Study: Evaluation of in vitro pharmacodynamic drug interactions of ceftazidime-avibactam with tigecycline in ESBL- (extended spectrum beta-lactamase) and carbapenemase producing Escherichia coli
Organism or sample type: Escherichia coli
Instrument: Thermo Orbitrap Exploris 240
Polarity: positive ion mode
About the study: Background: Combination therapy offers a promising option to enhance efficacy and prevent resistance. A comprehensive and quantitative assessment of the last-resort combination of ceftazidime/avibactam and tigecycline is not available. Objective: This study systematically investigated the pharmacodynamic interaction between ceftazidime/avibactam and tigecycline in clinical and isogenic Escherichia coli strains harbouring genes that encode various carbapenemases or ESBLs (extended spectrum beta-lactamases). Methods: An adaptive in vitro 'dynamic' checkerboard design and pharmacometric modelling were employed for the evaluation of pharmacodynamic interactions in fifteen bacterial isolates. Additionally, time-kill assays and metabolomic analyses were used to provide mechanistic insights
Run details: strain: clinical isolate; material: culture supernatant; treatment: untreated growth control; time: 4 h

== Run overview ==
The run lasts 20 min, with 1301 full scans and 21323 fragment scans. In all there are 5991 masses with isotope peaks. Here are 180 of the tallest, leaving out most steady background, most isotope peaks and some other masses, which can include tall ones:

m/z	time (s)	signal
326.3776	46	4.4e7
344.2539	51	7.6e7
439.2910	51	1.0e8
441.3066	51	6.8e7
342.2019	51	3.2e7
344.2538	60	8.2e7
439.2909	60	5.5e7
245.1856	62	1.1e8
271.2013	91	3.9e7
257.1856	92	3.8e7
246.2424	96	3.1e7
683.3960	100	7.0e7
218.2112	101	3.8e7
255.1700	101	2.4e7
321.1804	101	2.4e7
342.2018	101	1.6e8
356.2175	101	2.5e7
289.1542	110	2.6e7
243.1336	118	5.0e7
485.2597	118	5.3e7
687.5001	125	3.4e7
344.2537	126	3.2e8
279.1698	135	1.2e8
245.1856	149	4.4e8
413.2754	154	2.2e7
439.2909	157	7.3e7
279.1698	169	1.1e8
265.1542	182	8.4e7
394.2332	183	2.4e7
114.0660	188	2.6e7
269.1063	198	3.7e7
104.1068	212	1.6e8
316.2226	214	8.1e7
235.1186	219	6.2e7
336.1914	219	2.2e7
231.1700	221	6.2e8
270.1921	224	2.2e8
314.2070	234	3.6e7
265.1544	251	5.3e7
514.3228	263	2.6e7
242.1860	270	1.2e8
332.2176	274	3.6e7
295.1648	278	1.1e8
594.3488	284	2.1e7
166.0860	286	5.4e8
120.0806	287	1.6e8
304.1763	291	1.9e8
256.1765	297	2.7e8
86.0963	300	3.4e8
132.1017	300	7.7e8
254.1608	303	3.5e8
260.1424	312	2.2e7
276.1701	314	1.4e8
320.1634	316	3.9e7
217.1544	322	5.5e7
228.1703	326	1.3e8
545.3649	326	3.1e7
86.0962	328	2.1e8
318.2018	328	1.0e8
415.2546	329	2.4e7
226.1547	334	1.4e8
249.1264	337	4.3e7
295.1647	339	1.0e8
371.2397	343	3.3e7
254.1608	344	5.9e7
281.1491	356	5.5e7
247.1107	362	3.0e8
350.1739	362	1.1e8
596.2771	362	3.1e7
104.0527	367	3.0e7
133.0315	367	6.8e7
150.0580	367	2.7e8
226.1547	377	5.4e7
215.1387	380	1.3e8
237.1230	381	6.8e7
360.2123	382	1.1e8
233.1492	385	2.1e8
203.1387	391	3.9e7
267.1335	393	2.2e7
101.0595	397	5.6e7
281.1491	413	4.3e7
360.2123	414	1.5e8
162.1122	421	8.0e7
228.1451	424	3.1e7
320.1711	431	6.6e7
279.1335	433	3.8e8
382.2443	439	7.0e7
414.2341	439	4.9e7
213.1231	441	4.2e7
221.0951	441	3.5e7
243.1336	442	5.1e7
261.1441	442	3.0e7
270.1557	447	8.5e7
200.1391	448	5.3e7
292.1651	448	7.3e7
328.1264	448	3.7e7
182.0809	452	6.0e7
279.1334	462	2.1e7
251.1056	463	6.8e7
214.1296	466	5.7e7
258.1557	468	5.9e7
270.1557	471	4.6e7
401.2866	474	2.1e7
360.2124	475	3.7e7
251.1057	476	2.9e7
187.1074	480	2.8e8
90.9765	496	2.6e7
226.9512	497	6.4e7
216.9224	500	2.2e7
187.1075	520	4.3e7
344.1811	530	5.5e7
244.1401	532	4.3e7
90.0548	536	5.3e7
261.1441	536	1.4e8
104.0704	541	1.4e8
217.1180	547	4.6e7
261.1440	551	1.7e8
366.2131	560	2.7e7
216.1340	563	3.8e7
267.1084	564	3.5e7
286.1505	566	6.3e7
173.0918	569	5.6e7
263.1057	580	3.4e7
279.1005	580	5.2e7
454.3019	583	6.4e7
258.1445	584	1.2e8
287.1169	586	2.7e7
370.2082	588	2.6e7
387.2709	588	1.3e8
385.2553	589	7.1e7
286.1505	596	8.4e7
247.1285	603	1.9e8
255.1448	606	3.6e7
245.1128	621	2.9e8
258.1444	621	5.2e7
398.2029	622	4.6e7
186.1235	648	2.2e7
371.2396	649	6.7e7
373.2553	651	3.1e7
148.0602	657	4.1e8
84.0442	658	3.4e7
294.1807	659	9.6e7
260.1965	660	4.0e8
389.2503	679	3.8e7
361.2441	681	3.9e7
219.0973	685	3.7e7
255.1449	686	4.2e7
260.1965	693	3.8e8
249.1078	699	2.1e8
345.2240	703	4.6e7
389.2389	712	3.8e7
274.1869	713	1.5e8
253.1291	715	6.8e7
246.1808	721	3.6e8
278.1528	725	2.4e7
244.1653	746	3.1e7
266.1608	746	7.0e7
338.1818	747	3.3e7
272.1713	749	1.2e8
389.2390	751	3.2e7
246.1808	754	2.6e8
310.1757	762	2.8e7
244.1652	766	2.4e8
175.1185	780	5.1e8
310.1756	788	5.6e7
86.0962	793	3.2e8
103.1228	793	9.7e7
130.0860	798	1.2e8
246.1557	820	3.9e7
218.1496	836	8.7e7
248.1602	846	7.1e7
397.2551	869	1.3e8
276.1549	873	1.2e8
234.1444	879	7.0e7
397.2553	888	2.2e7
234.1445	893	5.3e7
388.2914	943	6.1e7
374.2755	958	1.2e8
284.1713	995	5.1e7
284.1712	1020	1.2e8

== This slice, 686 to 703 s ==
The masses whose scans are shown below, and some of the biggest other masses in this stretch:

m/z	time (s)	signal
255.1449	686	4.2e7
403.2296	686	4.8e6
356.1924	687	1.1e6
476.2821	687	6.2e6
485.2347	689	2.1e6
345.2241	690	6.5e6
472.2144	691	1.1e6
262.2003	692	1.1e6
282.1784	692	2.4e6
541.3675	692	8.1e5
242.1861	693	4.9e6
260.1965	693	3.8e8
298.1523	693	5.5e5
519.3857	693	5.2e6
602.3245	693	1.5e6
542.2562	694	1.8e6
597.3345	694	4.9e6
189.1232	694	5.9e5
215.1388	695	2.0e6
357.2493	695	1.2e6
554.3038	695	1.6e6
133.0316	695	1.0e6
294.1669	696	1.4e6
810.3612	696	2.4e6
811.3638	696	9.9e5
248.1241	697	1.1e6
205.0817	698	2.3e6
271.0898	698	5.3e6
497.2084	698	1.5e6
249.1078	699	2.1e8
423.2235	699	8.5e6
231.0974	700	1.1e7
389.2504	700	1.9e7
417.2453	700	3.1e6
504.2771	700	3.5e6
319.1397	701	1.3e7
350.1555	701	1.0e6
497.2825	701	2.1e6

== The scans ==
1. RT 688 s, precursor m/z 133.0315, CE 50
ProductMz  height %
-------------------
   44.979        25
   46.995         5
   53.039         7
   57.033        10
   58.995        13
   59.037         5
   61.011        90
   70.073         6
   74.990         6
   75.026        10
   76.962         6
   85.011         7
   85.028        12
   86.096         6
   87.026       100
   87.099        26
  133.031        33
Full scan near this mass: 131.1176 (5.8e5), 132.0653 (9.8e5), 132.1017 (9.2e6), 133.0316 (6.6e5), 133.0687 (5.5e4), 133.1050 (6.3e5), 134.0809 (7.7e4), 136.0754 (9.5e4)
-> Ion C5H9O2S+, likely [M+H]+ of C5H8O2S; structure open. The spectrum may be mixed.
Ranked candidates for C5H8O2S [M+H]+:
- 0.19 3-methylsulfanyloxolan-2-one, CSC1CCOC1=O
- 0.81 other
Fragment ions:
- 44.979 = CHS+ (loss of C4H8O2)
- 46.995 = CH3S+ (loss of C4H6O2)
- 53.039 = C4H5+ (loss of CH4O2S)
- 57.033 = C3H5O+ (loss of C2H4OS)
- 58.995 = C2H3S+ (loss of C3H6O2)
- 61.011 = C2H5S+ (loss of C3H4O2)
- 74.990 = C2H3OS+ (loss of C3H6O)
- 75.026 = C3H7S+ (loss of C2H2O2)
- 85.011 = C4H5S+ (loss of CH4O2)
- 85.028 = C4H5O2+ (loss of CH4S)
- 87.026 = C4H7S+ (loss of CH2O2)
- 133.031 = C5H9O2S+ precursor

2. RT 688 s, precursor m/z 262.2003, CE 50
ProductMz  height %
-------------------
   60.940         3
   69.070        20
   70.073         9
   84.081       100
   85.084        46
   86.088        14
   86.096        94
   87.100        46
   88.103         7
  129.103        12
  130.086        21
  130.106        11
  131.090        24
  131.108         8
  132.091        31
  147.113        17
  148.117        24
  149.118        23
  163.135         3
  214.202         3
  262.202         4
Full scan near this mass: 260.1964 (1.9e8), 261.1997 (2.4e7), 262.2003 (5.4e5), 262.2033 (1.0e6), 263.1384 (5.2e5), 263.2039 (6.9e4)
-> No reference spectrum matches. No confident formula. By mass alone: 130.086 C6H12NO2+, 86.096 C5H12N+, 84.081 C5H10N+, 69.070 C5H9+.

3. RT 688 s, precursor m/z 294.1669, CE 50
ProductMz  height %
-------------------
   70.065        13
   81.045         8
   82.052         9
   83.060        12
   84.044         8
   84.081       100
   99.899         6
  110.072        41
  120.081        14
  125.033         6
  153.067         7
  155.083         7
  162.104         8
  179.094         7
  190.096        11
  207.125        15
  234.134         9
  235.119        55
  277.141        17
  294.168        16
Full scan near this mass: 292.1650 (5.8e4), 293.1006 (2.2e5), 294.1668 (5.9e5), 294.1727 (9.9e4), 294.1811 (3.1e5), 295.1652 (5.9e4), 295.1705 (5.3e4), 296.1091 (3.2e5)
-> Tentative composition C12H20N7O2+.
Fragment ions:
- 70.065 = C4H8N+
- 81.045 = C4H5N2+
- 83.060 = C4H7N2+
- 84.044 = C4H6NO+
- 84.081 = C5H10N+
- 110.072 = C5H8N3+
- 120.081 = C8H10N+
- 190.096 = C10H12N3O+
- 207.125 = C10H15N4O+ (loss of C2H5N3O)
- 234.134 = C11H16N5O+ (loss of CH4N2O)
- 235.119 = C11H15N4O2+ (loss of CH5N3)
- 277.141 = C12H17N6O2+ (loss of NH3)
- 294.168 = C12H20N7O2+ precursor

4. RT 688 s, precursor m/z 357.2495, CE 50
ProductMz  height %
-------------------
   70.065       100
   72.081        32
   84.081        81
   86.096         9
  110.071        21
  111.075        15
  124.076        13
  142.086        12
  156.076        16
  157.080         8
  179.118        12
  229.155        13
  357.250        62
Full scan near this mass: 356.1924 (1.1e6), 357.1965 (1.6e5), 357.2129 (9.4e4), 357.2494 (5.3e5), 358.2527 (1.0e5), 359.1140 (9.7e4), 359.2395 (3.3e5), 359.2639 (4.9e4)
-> Ion C17H33N4O4+, likely [M+H]+ of C17H32N4O4; structure open.
Fragment ions:
- 70.065 = C4H8N+
- 72.081 = C4H10N+
- 84.081 = C5H10N+
- 86.096 = C5H12N+
- 110.071 = C5H8N3+
- 124.076 = C7H10NO+
- 142.086 = C7H12NO2+
- 156.076 = C6H10N3O2+
- 179.118 = C10H15N2O+
- 229.155 = C11H21N2O3+
- 357.250 = C17H33N4O4+ precursor

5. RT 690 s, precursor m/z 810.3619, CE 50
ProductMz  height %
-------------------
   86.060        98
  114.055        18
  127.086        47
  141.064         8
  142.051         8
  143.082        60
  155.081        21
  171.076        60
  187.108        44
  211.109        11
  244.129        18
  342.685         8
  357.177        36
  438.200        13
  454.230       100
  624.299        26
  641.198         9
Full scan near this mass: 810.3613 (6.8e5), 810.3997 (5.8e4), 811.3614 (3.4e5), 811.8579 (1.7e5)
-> Ion C34H52N9O14+, likely [M+H]+ of C34H51N9O14; structure open.
Ranked candidates for C34H51N9O14 [M+H]+:
- 0.14 CC(NC(=O)C1CCCN1C(=O)CNC(=O)C1CC(O)CN1C(=O)C1CCCN1C(=O)CNC(=O)C1CC(O)CN1C(=O)C(CCC(=O)O)NC(=O)CN)C(=O)O (in silico)
- 0.86 other
Fragment ions:
- 86.060 = C4H8NO+
- 114.055 = C5H8NO2+
- 127.086 = C6H11N2O+
- 143.082 = C6H11N2O2+
- 155.081 = C7H11N2O2+
- 171.076 = C7H11N2O3+
- 187.108 = C8H15N2O3+

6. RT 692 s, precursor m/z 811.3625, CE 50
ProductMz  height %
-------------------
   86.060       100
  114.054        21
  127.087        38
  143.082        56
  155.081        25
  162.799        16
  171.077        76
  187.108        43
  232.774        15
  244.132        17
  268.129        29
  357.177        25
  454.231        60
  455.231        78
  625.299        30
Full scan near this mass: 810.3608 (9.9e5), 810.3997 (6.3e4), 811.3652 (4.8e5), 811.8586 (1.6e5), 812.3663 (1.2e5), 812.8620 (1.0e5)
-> Tentative composition C34H52N9O14+. What was isolated is the M+1 isotope of that ion.

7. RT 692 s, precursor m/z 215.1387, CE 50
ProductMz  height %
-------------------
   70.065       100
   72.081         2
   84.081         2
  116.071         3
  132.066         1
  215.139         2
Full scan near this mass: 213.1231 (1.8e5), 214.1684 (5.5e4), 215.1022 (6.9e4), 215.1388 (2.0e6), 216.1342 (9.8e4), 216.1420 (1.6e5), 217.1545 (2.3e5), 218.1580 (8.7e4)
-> [M+H]+ of C10H18N2O3; probably H-Pro-Val-OH, CC(C)C(NC(=O)C1CCCN1)C(=O)O or a near isomer. Class: Carboxylic acids and derivatives.
Fragment ions:
- 70.065 = C4H8N+
- 215.139 = C10H19N2O3+ precursor

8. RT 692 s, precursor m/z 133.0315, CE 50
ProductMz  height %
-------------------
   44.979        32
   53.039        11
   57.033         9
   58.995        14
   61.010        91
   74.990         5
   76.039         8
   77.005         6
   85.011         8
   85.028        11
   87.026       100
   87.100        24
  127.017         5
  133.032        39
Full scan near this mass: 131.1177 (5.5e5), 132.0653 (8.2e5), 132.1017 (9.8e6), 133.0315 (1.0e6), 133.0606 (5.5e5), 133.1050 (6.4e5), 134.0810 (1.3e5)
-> Ion C5H9O2S+, likely [M+H]+ of C5H8O2S; structure open. The spectrum may be mixed.
Ranked candidates for C5H8O2S [M+H]+:
- 0.19 3-methylsulfanyloxolan-2-one, CSC1CCOC1=O
- 0.81 other
Fragment ions:
- 44.979 = CHS+ (loss of C4H8O2)
- 53.039 = C4H5+ (loss of CH4O2S)
- 57.033 = C3H5O+ (loss of C2H4OS)
- 58.995 = C2H3S+ (loss of C3H6O2)
- 61.010 = C2H5S+ (loss of C3H4O2)
- 74.990 = C2H3OS+ (loss of C3H6O)
- 77.005 = C2H5OS+ (loss of C3H4O)
- 85.011 = C4H5S+ (loss of CH4O2)
- 85.028 = C4H5O2+ (loss of CH4S)
- 87.026 = C4H7S+ (loss of CH2O2)
- 133.032 = C5H9O2S+ precursor

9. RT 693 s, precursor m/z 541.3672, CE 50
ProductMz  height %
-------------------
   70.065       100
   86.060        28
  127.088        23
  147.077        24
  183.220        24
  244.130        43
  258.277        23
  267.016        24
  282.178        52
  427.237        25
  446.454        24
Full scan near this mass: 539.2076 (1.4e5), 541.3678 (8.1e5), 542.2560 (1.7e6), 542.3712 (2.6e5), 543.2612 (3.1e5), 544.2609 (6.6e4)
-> The ion is C24H50N6NaO6+. Another ion of the same compound would help confirm this.
Fragment ions:
- 70.065 = C4H8N+
- 86.060 = C4H8NO+
- 147.077 = C5H11N2O3+
- 282.178 = C12H25N3NaO3+

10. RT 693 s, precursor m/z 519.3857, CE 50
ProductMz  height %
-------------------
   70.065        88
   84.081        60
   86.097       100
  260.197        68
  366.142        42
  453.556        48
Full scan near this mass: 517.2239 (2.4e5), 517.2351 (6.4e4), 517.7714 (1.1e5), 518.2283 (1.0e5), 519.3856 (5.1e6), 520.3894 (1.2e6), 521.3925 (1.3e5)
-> The ion is C24H51N6O6+.
Fragment ions:
- 70.065 = C4H8N+
- 84.081 = C5H10N+
- 86.097 = C5H12N+
- 260.197 = C12H26N3O3+

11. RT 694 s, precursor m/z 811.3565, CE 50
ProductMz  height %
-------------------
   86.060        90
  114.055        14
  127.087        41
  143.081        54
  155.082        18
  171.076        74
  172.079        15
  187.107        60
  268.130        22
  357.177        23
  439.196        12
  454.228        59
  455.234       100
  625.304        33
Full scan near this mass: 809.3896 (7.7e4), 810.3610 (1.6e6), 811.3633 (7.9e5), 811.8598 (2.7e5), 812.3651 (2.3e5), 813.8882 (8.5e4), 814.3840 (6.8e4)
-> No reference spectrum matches. No confident formula. By mass alone: 171.076 C7H11N2O3+, 155.082 C7H11N2O2+, 143.081 C6H11N2O2+, 127.087 C6H11N2O+, 114.055 C5H8NO2+, 86.060 C4H8NO+.

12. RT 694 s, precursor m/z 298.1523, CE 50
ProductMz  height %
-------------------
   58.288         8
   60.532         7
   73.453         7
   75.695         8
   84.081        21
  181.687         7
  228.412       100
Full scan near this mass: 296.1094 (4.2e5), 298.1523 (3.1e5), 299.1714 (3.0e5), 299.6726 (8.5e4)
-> The ion is C12H25KN3O3+. Another ion of the same compound would help confirm this. Much of the strong signal is not assigned to this ion.

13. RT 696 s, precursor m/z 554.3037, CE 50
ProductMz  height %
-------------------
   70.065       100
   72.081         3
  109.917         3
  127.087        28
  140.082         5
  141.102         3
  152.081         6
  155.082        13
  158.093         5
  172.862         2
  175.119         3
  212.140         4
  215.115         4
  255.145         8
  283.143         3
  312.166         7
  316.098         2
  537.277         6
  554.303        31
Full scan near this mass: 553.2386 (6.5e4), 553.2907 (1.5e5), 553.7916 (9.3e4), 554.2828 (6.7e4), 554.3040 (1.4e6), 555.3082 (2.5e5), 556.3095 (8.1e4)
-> Ion C23H40N9O7+, likely [M+H]+ of C23H39N9O7; structure open. Class: Polypeptides.
Ranked candidates for C23H39N9O7 [M+H]+:
- 0.33 CC(NC(=O)C1CCCN1C(=O)CN)C(=O)NCC(=O)N1CCCC1C(=O)NC(CCCN=C(N)N)C(=O)O
- 0.67 other
Fragment ions:
- 70.065 = C4H8N+
- 127.087 = C6H11N2O+
- 140.082 = C6H10N3O+
- 152.081 = C7H10N3O+
- 155.082 = C7H11N2O2+
- 158.093 = C6H12N3O2+
- 255.145 = C11H19N4O3+
- 312.166 = C13H22N5O4+
- 537.277 = C23H37N8O7+ (loss of NH3)
- 554.303 = C23H40N9O7+ precursor

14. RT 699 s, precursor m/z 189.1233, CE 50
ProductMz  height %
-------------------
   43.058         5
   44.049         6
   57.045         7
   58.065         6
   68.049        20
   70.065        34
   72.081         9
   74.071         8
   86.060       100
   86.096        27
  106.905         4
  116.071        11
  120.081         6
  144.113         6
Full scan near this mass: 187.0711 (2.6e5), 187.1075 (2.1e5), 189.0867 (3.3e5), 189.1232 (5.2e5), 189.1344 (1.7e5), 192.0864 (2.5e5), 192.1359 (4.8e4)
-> The ion is C8H17N2O3+. Class: Carboxylic acids and derivatives. May be an in-source fragment.
Fragment ions:
- 44.049 = C2H6N+
- 57.045 = C2H5N2+
- 58.065 = C3H8N+
- 68.049 = C4H6N+
- 70.065 = C4H8N+
- 72.081 = C4H10N+
- 86.060 = C4H8NO+
- 86.096 = C5H12N+
- 116.071 = C5H10NO2+ (loss of C3H7NO)

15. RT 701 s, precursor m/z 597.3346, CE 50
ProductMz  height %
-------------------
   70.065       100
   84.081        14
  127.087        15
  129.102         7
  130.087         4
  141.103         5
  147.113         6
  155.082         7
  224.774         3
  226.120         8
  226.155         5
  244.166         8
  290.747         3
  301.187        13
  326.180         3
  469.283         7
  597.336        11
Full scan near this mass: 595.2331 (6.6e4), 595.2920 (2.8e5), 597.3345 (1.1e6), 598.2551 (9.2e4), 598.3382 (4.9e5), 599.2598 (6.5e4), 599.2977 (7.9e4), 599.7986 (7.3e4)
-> Ion C26H45N8O8+, likely [M+H]+ of C26H44N8O8; structure open.
Ranked candidates for C26H44N8O8 [M+H]+:
- 0.19 CC(N)C(=O)NCC(=O)N1CCCC1C(=O)NC(C)C(=O)NCC(=O)N1CCCC1C(=O)NC(CCCCN)C(=O)O (in silico)
- 0.81 other
Fragment ions:
- 70.065 = C4H8N+
- 84.081 = C5H10N+
- 127.087 = C6H11N2O+
- 129.102 = C6H13N2O+
- 130.087 = C6H12NO2+
- 141.103 = C7H13N2O+
- 147.113 = C6H15N2O2+
- 155.082 = C7H11N2O2+
- 226.155 = C11H20N3O2+
- 244.166 = C11H22N3O3+
- 597.336 = C26H45N8O8+ precursor

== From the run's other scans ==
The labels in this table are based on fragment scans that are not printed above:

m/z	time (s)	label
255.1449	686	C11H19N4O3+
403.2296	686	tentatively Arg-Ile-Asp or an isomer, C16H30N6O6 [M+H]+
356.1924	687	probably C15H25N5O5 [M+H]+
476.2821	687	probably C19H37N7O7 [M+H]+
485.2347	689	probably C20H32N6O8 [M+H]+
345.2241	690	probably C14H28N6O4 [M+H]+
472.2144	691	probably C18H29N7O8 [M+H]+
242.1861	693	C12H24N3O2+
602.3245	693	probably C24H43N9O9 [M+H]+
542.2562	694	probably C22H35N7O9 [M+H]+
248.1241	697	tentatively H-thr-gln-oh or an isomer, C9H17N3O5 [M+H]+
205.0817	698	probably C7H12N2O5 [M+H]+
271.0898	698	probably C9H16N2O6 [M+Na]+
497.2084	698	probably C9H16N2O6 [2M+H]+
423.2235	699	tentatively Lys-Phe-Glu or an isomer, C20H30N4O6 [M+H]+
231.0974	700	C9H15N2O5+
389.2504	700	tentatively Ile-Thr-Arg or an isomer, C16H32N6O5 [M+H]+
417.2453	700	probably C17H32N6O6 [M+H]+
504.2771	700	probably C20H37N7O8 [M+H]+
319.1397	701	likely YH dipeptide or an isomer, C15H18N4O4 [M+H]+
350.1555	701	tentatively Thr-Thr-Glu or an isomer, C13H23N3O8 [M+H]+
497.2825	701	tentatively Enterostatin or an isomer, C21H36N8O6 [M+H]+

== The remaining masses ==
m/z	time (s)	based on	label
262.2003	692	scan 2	unlabelled
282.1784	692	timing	probably [M+Na]+ of the molecule that gives 298.1523 (C12H25N3O3)
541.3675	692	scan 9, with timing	probably [2M+Na]+ of the molecule that gives 298.1523 (C12H25N3O3)
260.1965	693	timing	probably [M+H]+ of the molecule that gives 298.1523 (C12H25N3O3)
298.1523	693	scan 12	probably C12H25KN3O3+ (the spectrum may be mixed), which with 260.1965, 282.1784, 519.3857 and 541.3675 fits [M+K]+ of C12H25N3O3
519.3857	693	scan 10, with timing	probably [2M+H]+ of the molecule that gives 298.1523 (C12H25N3O3)
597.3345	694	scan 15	probably C26H44N8O8 [M+H]+
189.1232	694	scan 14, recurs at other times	C8H17N2O3+ (perhaps background, or a peak's tail)
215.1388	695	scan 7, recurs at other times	likely H-Pro-Val-OH or an isomer, C10H18N2O3 [M+H]+ (perhaps background, or a peak's tail)
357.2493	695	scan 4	probably C17H32N4O4 [M+H]+
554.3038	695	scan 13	probably C23H39N9O7 [M+H]+
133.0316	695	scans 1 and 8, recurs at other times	probably C5H8O2S [M+H]+ (the spectrum may be mixed) (perhaps background, or a peak's tail)
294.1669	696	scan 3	tentatively C12H20N7O2+
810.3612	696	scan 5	probably C34H51N9O14 [M+H]+
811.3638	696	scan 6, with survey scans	probably an isotope peak of 810.3612
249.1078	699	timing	probably [M+H]+ of the molecule that gives 271.0898 (C9H16N2O6)

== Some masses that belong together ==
- At 693 s, 5 masses probably come from one molecule, C12H25N3O3: 298.1523 [M+K]+, 260.1965 [M+H]+, 282.1784 [M+Na]+, 519.3857 [2M+H]+ and 541.3675 [2M+Na]+.
- At 698 s, 2 masses probably come from one molecule, C9H16N2O6: 271.0898 [M+Na]+ and 249.1078 [M+H]+.